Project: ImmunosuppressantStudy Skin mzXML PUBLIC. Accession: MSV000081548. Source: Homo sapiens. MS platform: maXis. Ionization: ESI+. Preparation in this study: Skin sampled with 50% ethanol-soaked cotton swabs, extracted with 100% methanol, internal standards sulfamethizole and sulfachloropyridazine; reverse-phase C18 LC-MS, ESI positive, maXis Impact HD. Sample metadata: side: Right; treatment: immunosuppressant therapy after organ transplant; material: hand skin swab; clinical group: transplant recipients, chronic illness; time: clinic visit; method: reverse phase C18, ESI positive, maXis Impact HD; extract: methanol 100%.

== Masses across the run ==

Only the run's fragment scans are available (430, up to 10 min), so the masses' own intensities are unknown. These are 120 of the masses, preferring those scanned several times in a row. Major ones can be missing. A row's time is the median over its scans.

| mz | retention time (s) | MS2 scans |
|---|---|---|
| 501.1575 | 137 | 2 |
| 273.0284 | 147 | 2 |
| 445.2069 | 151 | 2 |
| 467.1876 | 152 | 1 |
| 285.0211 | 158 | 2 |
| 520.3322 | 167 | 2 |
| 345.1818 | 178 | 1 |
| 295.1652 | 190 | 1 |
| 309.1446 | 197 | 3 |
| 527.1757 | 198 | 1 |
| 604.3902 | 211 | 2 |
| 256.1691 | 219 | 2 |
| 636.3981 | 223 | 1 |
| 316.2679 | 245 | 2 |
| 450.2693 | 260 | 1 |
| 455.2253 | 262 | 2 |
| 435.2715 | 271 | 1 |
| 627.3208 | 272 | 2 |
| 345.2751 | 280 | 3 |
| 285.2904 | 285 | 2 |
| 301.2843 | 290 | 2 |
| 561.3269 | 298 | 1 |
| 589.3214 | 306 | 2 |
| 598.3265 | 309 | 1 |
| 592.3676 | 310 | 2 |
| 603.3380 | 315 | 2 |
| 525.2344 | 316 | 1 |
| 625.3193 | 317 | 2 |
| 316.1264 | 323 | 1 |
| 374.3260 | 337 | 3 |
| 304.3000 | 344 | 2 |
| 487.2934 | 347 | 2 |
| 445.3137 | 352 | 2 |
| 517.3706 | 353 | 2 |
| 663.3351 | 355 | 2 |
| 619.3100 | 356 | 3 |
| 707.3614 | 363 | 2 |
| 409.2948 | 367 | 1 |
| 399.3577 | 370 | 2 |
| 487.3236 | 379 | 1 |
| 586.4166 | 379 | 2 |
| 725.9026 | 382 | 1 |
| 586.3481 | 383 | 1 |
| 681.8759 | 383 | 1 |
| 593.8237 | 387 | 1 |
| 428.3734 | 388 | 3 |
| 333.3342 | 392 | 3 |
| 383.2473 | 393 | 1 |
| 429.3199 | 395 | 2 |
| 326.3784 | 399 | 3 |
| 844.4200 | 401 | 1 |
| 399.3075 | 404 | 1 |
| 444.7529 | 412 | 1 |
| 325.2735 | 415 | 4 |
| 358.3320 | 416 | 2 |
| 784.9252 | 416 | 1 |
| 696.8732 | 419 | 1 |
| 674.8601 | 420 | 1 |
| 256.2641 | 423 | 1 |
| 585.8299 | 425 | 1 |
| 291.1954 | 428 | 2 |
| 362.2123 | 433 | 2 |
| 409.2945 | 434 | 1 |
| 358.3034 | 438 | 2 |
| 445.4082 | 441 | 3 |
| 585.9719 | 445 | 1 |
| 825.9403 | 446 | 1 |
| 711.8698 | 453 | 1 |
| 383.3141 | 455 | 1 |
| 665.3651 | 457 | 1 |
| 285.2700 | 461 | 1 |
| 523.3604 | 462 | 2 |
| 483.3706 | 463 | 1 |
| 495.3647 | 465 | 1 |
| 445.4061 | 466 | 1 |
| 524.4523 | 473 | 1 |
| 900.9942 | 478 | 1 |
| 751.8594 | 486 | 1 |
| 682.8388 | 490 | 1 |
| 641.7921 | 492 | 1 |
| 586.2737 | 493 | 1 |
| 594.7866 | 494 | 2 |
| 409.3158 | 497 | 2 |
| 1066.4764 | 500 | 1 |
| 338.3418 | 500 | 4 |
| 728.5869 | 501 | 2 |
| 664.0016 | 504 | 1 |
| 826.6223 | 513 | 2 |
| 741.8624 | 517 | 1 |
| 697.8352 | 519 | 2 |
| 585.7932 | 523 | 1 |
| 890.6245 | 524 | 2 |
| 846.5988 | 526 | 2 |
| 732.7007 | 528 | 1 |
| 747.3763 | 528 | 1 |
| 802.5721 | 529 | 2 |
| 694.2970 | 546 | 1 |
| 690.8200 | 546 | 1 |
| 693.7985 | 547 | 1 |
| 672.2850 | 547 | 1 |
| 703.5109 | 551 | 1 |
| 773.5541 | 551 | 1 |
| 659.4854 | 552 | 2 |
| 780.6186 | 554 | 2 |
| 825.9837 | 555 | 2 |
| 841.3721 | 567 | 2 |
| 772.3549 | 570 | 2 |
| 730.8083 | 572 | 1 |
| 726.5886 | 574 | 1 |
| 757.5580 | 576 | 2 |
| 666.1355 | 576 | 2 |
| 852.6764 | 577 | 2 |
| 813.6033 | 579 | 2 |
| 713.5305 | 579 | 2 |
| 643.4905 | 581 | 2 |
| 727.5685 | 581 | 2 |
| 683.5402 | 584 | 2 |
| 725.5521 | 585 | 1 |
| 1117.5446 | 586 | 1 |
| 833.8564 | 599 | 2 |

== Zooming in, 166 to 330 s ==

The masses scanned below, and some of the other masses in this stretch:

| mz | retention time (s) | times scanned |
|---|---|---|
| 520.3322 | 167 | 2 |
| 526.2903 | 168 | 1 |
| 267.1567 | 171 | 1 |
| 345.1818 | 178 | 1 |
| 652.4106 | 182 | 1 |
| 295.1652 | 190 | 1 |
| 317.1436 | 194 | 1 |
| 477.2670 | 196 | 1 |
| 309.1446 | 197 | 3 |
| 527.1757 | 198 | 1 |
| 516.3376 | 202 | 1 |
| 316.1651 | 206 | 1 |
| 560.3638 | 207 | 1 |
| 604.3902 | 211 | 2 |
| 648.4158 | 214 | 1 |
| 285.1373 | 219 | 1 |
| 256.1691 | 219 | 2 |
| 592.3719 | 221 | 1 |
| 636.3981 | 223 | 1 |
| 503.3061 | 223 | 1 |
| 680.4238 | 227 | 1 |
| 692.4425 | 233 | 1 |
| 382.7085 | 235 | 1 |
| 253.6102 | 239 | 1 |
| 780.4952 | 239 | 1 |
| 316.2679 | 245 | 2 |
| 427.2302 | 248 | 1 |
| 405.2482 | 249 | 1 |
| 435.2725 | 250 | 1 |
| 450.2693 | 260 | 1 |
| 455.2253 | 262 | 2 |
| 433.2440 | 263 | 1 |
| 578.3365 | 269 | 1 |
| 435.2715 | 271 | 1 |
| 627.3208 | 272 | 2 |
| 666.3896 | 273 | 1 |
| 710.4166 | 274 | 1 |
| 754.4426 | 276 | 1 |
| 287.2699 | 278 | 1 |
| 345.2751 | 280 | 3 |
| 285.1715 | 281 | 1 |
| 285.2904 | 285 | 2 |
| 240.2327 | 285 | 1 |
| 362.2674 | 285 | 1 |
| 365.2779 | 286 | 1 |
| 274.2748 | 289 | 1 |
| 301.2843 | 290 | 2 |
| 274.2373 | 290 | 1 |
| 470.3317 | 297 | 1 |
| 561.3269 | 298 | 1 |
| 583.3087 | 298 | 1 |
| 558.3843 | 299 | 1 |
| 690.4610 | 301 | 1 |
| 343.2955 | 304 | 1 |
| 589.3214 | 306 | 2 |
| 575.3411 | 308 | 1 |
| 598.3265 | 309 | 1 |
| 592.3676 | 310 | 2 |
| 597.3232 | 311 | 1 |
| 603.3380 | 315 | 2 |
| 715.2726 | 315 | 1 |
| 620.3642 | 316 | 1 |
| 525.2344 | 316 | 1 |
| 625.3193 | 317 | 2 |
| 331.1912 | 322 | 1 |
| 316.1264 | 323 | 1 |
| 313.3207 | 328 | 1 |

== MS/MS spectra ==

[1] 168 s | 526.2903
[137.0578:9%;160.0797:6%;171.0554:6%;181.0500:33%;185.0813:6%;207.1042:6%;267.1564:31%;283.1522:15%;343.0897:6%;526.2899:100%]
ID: Tentative formulas, best first: C25H46NNaO7P+, score 0.15. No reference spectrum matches.

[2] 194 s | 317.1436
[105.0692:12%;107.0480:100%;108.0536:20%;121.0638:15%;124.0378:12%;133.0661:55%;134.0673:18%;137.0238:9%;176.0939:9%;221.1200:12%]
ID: Fragments with one fitting formula: 105.0692 C8H9+. Formula: undetermined. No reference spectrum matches.

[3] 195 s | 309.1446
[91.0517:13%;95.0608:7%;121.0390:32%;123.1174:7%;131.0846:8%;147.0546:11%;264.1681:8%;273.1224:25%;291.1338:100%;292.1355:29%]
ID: Tentative composition C15H21N2O5+.
Annotated peaks:
- 95.0608 = C5H7N2+
- 121.0390 = C6H5N2O+ (loss of C9H16O4)
- 123.1174 = C9H15+ (loss of C6H6N2O5)
- 131.0846 = C10H11+ (loss of C5H10N2O5)
- 273.1224 = C15H17N2O3+ (loss of 2 H2O)
- 291.1338 = C15H19N2O4+ (loss of H2O)

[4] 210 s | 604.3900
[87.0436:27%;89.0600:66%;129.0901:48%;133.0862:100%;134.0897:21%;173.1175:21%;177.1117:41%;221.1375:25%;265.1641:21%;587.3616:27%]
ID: Likely formula C27H54O13 ([M+NH4]+, ion C27H58NO13+).
Chance of each structure for C27H54O13 [M+NH4]+:
- 0.55 C=CCOCCOCCOCCOCCOCCOCCOCCOCCOCCOCCOCCOCCO
- 0.45 not listed
Annotated peaks:
- 87.0436 = C4H7O2+
- 89.0600 = C4H9O2+
- 129.0901 = C7H13O2+
- 173.1175 = C9H17O3+
- 221.1375 = C10H21O5+
- 265.1641 = C12H25O6+
- 587.3616 = C27H55O13+ (loss of NH3)

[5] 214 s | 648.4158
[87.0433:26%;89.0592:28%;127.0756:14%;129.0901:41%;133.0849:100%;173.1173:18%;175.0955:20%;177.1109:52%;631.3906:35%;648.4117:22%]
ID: Tentative composition C29H62NO14+.
Chance of each structure for C29H58O14 [M+NH4]+:
- 0.14 C=CCOCCOCCOCCOCCOCCOCCOCCOCCOCCOCCOCCOCCOCCO
- 0.86 not listed
Annotated peaks:
- 87.0433 = C4H7O2+
- 89.0592 = C4H9O2+
- 127.0756 = C7H11O2+
- 129.0901 = C7H13O2+
- 173.1173 = C9H17O3+
- 175.0955 = C8H15O4+
- 631.3906 = C29H59O14+ (loss of NH3)
- 648.4117 = C29H62NO14+ precursor

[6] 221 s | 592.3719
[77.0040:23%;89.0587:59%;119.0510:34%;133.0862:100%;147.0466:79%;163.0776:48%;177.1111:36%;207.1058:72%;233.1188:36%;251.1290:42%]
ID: Formula: undetermined. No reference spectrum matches.

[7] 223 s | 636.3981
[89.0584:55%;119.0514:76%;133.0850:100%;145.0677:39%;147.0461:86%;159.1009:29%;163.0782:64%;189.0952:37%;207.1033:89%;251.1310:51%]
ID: Formula: undetermined. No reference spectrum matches.

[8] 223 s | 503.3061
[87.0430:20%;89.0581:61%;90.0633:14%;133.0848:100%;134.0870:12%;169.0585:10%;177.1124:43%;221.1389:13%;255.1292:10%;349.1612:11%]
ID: Formula: undetermined. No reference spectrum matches.

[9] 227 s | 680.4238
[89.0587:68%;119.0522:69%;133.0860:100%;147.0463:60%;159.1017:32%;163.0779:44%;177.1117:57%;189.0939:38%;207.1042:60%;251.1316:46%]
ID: Fragments with one fitting formula: 89.0587 C4H9O2+. Commonly read as 89.0587 (polyethylene glycol unit), though other structures fit. Formula: undetermined. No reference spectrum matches.

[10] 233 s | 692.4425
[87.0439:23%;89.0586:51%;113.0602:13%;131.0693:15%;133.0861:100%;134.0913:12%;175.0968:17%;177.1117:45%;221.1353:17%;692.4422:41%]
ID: Likely formula C31H62O15 ([M+NH4]+, ion C31H66NO15+).
Chance of each structure for C31H62O15 [M+NH4]+:
- 0.20 C=CCOCCOCCOCCOCCOCCOCCOCCOCCOCCOCCOCCOCCOCCOCCO
- 0.15 CC(C)(C)OC(=O)CCOCCOCCOCCOCCOCCOCCOCCOCCOCCOCCOCCOCCO
- 0.03 OCCOCCOCCOCCOCCOCCOCCOCCOCCOCCOCCOCCOCCOC1CCCCO1
- 0.62 not listed
Annotated peaks:
- 87.0439 = C4H7O2+
- 113.0602 = C6H9O2+
- 131.0693 = C6H11O3+
- 175.0968 = C8H15O4+
- 692.4422 = C31H66NO15+ precursor

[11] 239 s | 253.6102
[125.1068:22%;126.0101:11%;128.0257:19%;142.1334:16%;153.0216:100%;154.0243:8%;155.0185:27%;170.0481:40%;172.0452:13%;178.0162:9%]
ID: Formula: undetermined. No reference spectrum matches.

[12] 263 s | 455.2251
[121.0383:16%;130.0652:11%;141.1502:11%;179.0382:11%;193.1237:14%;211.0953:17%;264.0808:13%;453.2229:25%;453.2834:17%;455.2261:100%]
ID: Tentative composition C21H36NaO9+. This scan alone may not settle the call.

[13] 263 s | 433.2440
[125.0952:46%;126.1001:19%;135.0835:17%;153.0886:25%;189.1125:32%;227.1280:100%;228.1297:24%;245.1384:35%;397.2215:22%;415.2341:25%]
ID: Tentative composition C21H37O9+.
Annotated peaks:
- 125.0952 = C8H13O+
- 189.1125 = C9H17O4+
- 227.1280 = C12H19O4+
- 245.1384 = C12H21O5+ (loss of C9H16O4)
- 397.2215 = C21H33O7+ (loss of 2 H2O)
- 415.2341 = C21H35O8+ (loss of H2O)

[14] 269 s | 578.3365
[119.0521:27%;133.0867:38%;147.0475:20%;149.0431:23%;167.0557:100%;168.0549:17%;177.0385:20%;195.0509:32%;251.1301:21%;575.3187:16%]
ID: Formula: undetermined. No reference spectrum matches.

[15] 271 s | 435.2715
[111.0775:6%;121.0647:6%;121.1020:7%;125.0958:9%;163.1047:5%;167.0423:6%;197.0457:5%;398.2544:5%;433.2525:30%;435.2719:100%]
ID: Fragments with one fitting formula: 121.1020 C9H13+. Formula: undetermined. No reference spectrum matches.

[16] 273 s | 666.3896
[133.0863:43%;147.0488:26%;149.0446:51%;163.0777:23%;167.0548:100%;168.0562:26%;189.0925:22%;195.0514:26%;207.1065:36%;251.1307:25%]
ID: Formula: undetermined. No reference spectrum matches.

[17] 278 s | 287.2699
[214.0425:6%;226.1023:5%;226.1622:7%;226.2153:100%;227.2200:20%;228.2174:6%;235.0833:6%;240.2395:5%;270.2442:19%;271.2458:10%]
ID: Precursor loses NH3 to 270.2442. Tentative formulas, best first: C16H35N2O2+, score 0.52. Top candidate: [M+H]+ of C16H34N2O2. Assuming C16H35N2O2+: peaks explained: 270.2442 C16H32NO2+, 226.2153 C14H28NO+. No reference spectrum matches.

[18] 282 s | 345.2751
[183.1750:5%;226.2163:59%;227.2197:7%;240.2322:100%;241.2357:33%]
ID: Tentative composition C18H37N2O4+.
Annotated peaks:
- 183.1750 = C12H23O+ (loss of C6H14N2O3)
- 226.2163 = C14H28NO+ (loss of C4H9NO3)
- 240.2322 = C15H30NO+ (loss of C3H7NO3)

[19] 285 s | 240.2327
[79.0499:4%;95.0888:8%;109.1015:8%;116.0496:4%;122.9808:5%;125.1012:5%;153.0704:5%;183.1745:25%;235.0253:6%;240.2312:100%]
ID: Tentative composition C15H30NO+.

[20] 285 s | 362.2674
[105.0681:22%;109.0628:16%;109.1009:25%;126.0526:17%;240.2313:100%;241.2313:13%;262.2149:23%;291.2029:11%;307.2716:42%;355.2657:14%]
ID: Tentative composition C22H36NO3+. Some main peaks are unassigned, so the spectrum may be mixed.

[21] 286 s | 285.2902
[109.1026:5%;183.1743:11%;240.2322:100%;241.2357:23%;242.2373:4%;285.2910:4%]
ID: Likely formula C17H36N2O ([M+H]+, ion C17H37N2O+). This scan alone may not settle the call.
Chance of each structure for C17H36N2O [M+H]+:
- 0.12 N-[3-(Dimethylamino)propyl]dodecanamide, CCCCCCCCCCCC(=O)NCCCN(C)C
- 0.12 N-[2-(dimethylamino)ethyl]tridecanamide, CCCCCCCCCCCCC(=O)NCCN(C)C
- 0.05 N-[3-(ethylamino)propyl]dodecanamide, CCCCCCCCCCCC(=O)NCCCNCC
- 0.71 not listed
Annotated peaks:
- 183.1743 = C12H23O+ (loss of C5H14N2)
- 240.2322 = C15H30NO+ (loss of C2H7N)
- 285.2910 = C17H37N2O+ precursor

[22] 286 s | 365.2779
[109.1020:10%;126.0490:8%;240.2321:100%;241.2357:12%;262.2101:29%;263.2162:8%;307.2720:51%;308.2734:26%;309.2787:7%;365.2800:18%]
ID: [M+Na]+ of C19H38N2O3; probably Lauramidopropyl betaine, CCCCCCCCCCCC(=O)NCCC[N+](C)(C)CC(=O)[O-] or a near isomer. Likely class: Carboxylic acids and derivatives. This ion alone may not settle the call.
Annotated peaks:
- 109.1020 = C8H13+
- 240.2321 = C15H30NO+ (loss of C4H8NNaO2)
- 307.2720 = C17H36N2NaO+ (loss of C2H2O2)
- 365.2800 = C19H38N2NaO3+ precursor

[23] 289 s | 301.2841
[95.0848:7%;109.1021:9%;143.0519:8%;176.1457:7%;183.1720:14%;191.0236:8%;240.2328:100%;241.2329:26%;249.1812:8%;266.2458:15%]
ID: Likely formula C17H36N2O2 ([M+H]+, ion C17H37N2O2+).
Annotated peaks:
- 95.0848 = C7H11+
- 109.1021 = C8H13+
- 240.2328 = C15H30NO+ (loss of C2H7NO)

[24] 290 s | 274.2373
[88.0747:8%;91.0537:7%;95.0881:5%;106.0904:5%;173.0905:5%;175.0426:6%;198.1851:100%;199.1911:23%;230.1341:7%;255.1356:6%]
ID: Fragments with one fitting formula: 88.0747 C4H10NO+. Tentative formulas, best first: C15H32NO3+, score 0.17. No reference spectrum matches.

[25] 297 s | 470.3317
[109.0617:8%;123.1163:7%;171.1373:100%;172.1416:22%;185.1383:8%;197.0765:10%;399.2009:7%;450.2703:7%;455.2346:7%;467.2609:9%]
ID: Fragments with one fitting formula: 123.1163 C9H15+. Formula: undetermined. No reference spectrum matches.

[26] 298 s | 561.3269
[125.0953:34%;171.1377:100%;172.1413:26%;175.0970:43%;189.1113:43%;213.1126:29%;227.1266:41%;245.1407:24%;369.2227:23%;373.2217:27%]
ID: Tentative composition C28H49O11+.
Annotated peaks:
- 125.0953 = C8H13O+
- 171.1377 = C10H19O2+
- 175.0970 = C8H15O4+
- 189.1113 = C9H17O4+
- 213.1126 = C11H17O4+
- 227.1266 = C12H19O4+
- 373.2217 = C19H33O7+ (loss of C9H16O4)

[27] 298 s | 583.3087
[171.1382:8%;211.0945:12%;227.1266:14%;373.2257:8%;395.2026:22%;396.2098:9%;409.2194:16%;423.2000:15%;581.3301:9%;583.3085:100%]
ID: Tentative composition C28H48NaO11+.
Annotated peaks:
- 171.1382 = C10H19O2+
- 211.0945 = C9H16NaO4+
- 395.2026 = C19H32NaO7+ (loss of C9H16O4)
- 409.2194 = C20H34NaO7+ (loss of C8H14O4)
- 423.2000 = C20H32NaO8+ (loss of C8H16O3)
- 583.3085 = C28H48NaO11+ precursor

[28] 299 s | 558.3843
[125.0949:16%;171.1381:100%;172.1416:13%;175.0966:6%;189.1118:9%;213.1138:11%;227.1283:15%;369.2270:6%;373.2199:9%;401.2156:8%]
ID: Likely formula C26H52O11 ([M+NH4]+, ion C26H56NO11+). This scan alone may not settle the call.
Chance of each structure for C26H52O11 [M+NH4]+:
- 0.33 CCCCCCCC(=O)OCCOCCOCCOCCOCCOCCOCCOCCOCCO
- 0.15 CCCCC(CC)C(=O)OCCOCCOCCOCCOCCOCCOCCOCCOCCO
- 0.52 not listed
Annotated peaks:
- 171.1381 = C10H19O2+
- 175.0966 = C8H15O4+
- 189.1118 = C9H17O4+
- 213.1138 = C14H15NO+•
- 227.1283 = C12H19O4+

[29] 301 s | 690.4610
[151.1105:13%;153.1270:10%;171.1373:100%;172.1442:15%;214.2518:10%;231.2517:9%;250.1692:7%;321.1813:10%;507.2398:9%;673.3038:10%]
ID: Formula: undetermined. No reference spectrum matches.

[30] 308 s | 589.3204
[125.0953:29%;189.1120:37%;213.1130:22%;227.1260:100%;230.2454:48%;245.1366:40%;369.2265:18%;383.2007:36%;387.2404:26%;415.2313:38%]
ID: Tentative composition C29H49O12+. This ion alone may not settle the call.

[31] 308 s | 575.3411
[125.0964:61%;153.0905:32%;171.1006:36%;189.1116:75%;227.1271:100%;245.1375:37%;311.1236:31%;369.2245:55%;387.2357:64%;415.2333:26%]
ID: Tentative composition C29H51O11+.
Annotated peaks:
- 125.0964 = C8H13O+
- 153.0905 = C9H13O2+
- 171.1006 = C9H15O3+
- 189.1116 = C9H17O4+
- 227.1271 = C12H19O4+
- 245.1375 = C12H21O5+
- 387.2357 = C20H35O7+ (loss of C9H16O4)
- 415.2333 = C21H35O8+ (loss of C8H16O3)

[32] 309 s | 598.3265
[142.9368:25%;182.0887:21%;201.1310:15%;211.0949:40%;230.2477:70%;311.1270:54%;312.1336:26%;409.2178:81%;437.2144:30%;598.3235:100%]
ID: Tentative composition C29H50NaO11+. The selected precursor is its M+1 isotope peak.

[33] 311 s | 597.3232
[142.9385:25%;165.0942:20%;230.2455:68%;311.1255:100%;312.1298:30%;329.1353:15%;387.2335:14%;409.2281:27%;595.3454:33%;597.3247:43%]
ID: Ion formula C29H50NaO11+; adduct and structure open. This scan alone may not settle the call. Some main peaks are unassigned, so the spectrum may be mixed.

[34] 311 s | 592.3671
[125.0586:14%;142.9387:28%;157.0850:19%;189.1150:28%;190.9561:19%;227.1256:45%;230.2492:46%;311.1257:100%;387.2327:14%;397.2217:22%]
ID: Ion formula C29H54NO11+; adduct and structure open. This scan alone may not settle the call.

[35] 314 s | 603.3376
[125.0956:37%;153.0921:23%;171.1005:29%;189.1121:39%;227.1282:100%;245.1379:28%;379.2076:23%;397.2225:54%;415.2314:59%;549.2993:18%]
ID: Tentative composition C30H51O12+.
Annotated peaks:
- 125.0956 = C8H13O+
- 189.1121 = C9H17O4+
- 227.1282 = C12H19O4+
- 245.1379 = C12H21O5+
- 397.2225 = C21H33O7+
- 415.2314 = C21H35O8+ (loss of C9H16O4)

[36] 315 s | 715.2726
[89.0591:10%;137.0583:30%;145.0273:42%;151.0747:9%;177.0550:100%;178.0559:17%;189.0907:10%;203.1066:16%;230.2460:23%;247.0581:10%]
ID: Ion formula C40H43O12+; adduct and structure open. This scan alone may not settle the call.

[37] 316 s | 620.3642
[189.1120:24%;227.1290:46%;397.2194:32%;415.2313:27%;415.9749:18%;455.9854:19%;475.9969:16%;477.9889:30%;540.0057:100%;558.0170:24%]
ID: Ion formula C30H54NO12+; adduct and structure open. Some main peaks are unassigned, so the spectrum may be mixed.

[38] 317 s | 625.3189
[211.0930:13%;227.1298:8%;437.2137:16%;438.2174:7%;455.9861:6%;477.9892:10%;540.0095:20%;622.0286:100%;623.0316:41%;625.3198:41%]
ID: Ion formula C30H50NaO12+; adduct and structure open. This ion alone may not settle the call. Some main peaks are unassigned, so the spectrum may be mixed.

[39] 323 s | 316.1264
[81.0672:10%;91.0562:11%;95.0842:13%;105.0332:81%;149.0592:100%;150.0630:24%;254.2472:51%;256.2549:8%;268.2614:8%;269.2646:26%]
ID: Formula: undetermined. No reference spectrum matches.

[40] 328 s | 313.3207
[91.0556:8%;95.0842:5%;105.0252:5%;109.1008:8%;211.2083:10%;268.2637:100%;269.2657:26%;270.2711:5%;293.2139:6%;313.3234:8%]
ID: Likely formula C19H40N2O ([M+H]+, ion C19H41N2O+). This scan alone may not settle the call.
Annotated peaks:
- 109.1008 = C8H13+
- 268.2637 = C17H34NO+ (loss of C2H7N)
- 313.3234 = C19H41N2O+ precursor

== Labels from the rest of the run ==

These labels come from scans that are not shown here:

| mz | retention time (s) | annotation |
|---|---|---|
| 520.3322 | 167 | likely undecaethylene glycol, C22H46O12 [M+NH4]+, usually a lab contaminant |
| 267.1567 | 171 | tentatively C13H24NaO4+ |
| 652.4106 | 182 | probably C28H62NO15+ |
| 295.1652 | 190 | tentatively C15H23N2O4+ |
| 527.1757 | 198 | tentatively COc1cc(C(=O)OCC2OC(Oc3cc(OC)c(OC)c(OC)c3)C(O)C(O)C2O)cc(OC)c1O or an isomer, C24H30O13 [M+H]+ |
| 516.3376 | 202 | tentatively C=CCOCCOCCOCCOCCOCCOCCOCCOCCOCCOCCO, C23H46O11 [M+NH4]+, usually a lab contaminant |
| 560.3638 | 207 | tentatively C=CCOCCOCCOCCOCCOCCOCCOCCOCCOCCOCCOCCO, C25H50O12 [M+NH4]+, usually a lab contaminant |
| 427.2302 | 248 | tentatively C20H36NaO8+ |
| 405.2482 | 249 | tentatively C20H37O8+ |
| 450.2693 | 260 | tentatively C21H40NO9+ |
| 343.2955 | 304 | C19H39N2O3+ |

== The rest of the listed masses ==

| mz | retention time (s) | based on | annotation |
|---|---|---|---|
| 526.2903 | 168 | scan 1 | not assigned |
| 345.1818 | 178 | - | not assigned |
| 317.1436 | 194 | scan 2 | not assigned |
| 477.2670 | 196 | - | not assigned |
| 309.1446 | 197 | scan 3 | tentatively C15H21N2O5+ |
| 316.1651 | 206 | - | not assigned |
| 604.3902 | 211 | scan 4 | probably C27H54O13 [M+NH4]+, in a PEG-type series, so probably a contaminant |
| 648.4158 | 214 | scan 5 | tentatively C29H62NO14+, in a PEG-type series, so probably a contaminant |
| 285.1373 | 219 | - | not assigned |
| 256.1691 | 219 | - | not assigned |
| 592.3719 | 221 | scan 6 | not assigned |
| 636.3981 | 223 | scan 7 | not assigned |
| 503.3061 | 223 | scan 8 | not assigned |
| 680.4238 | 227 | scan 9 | not assigned |
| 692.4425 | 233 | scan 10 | probably C31H62O15 [M+NH4]+, in a PEG-type series, so probably a contaminant |
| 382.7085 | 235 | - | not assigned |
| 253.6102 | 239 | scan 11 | not assigned |
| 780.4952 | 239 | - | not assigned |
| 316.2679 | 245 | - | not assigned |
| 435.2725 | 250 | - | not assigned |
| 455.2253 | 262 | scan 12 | tentatively C21H36NaO9+ |
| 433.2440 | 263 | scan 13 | tentatively C21H37O9+ |
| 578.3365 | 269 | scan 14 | not assigned |
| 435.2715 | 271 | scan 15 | not assigned |
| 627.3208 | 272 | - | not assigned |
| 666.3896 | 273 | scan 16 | not assigned |
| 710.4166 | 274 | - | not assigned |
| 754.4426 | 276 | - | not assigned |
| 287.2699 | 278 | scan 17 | not assigned |
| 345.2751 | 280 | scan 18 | tentatively C18H37N2O4+ |
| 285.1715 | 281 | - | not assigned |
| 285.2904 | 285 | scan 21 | probably C17H36N2O [M+H]+ |
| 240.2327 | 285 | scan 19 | tentatively C15H30NO+ |
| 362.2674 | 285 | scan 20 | tentatively C22H36NO3+ (the spectrum may be mixed) |
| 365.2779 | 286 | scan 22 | likely Lauramidopropyl betaine or an isomer, C19H38N2O3 [M+Na]+, usually a lab contaminant |
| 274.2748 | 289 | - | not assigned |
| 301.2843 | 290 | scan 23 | probably C17H36N2O2 [M+H]+ |
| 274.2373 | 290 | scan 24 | not assigned |
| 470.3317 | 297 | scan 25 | not assigned |
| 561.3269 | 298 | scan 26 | tentatively C28H49O11+ |
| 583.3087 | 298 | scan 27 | tentatively C28H48NaO11+ |
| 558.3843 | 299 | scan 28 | probably C26H52O11 [M+NH4]+ |
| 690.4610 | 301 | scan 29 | not assigned |
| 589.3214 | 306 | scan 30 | tentatively C29H49O12+ |
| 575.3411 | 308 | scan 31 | tentatively C29H51O11+ |
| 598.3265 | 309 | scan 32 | perhaps an isotope peak of C29H50NaO11+ |
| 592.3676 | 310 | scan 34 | probably C29H54NO11+ |
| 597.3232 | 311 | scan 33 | probably C29H50NaO11+ (the spectrum may be mixed) |
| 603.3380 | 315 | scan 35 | tentatively C30H51O12+ |
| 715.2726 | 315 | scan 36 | probably C40H43O12+ |
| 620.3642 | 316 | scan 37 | probably C30H54NO12+ (the spectrum may be mixed) |
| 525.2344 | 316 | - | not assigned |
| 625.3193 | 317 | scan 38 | probably C30H50NaO12+ (the spectrum may be mixed) |
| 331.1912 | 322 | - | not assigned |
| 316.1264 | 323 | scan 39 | not assigned |
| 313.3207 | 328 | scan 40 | probably C19H40N2O [M+H]+ |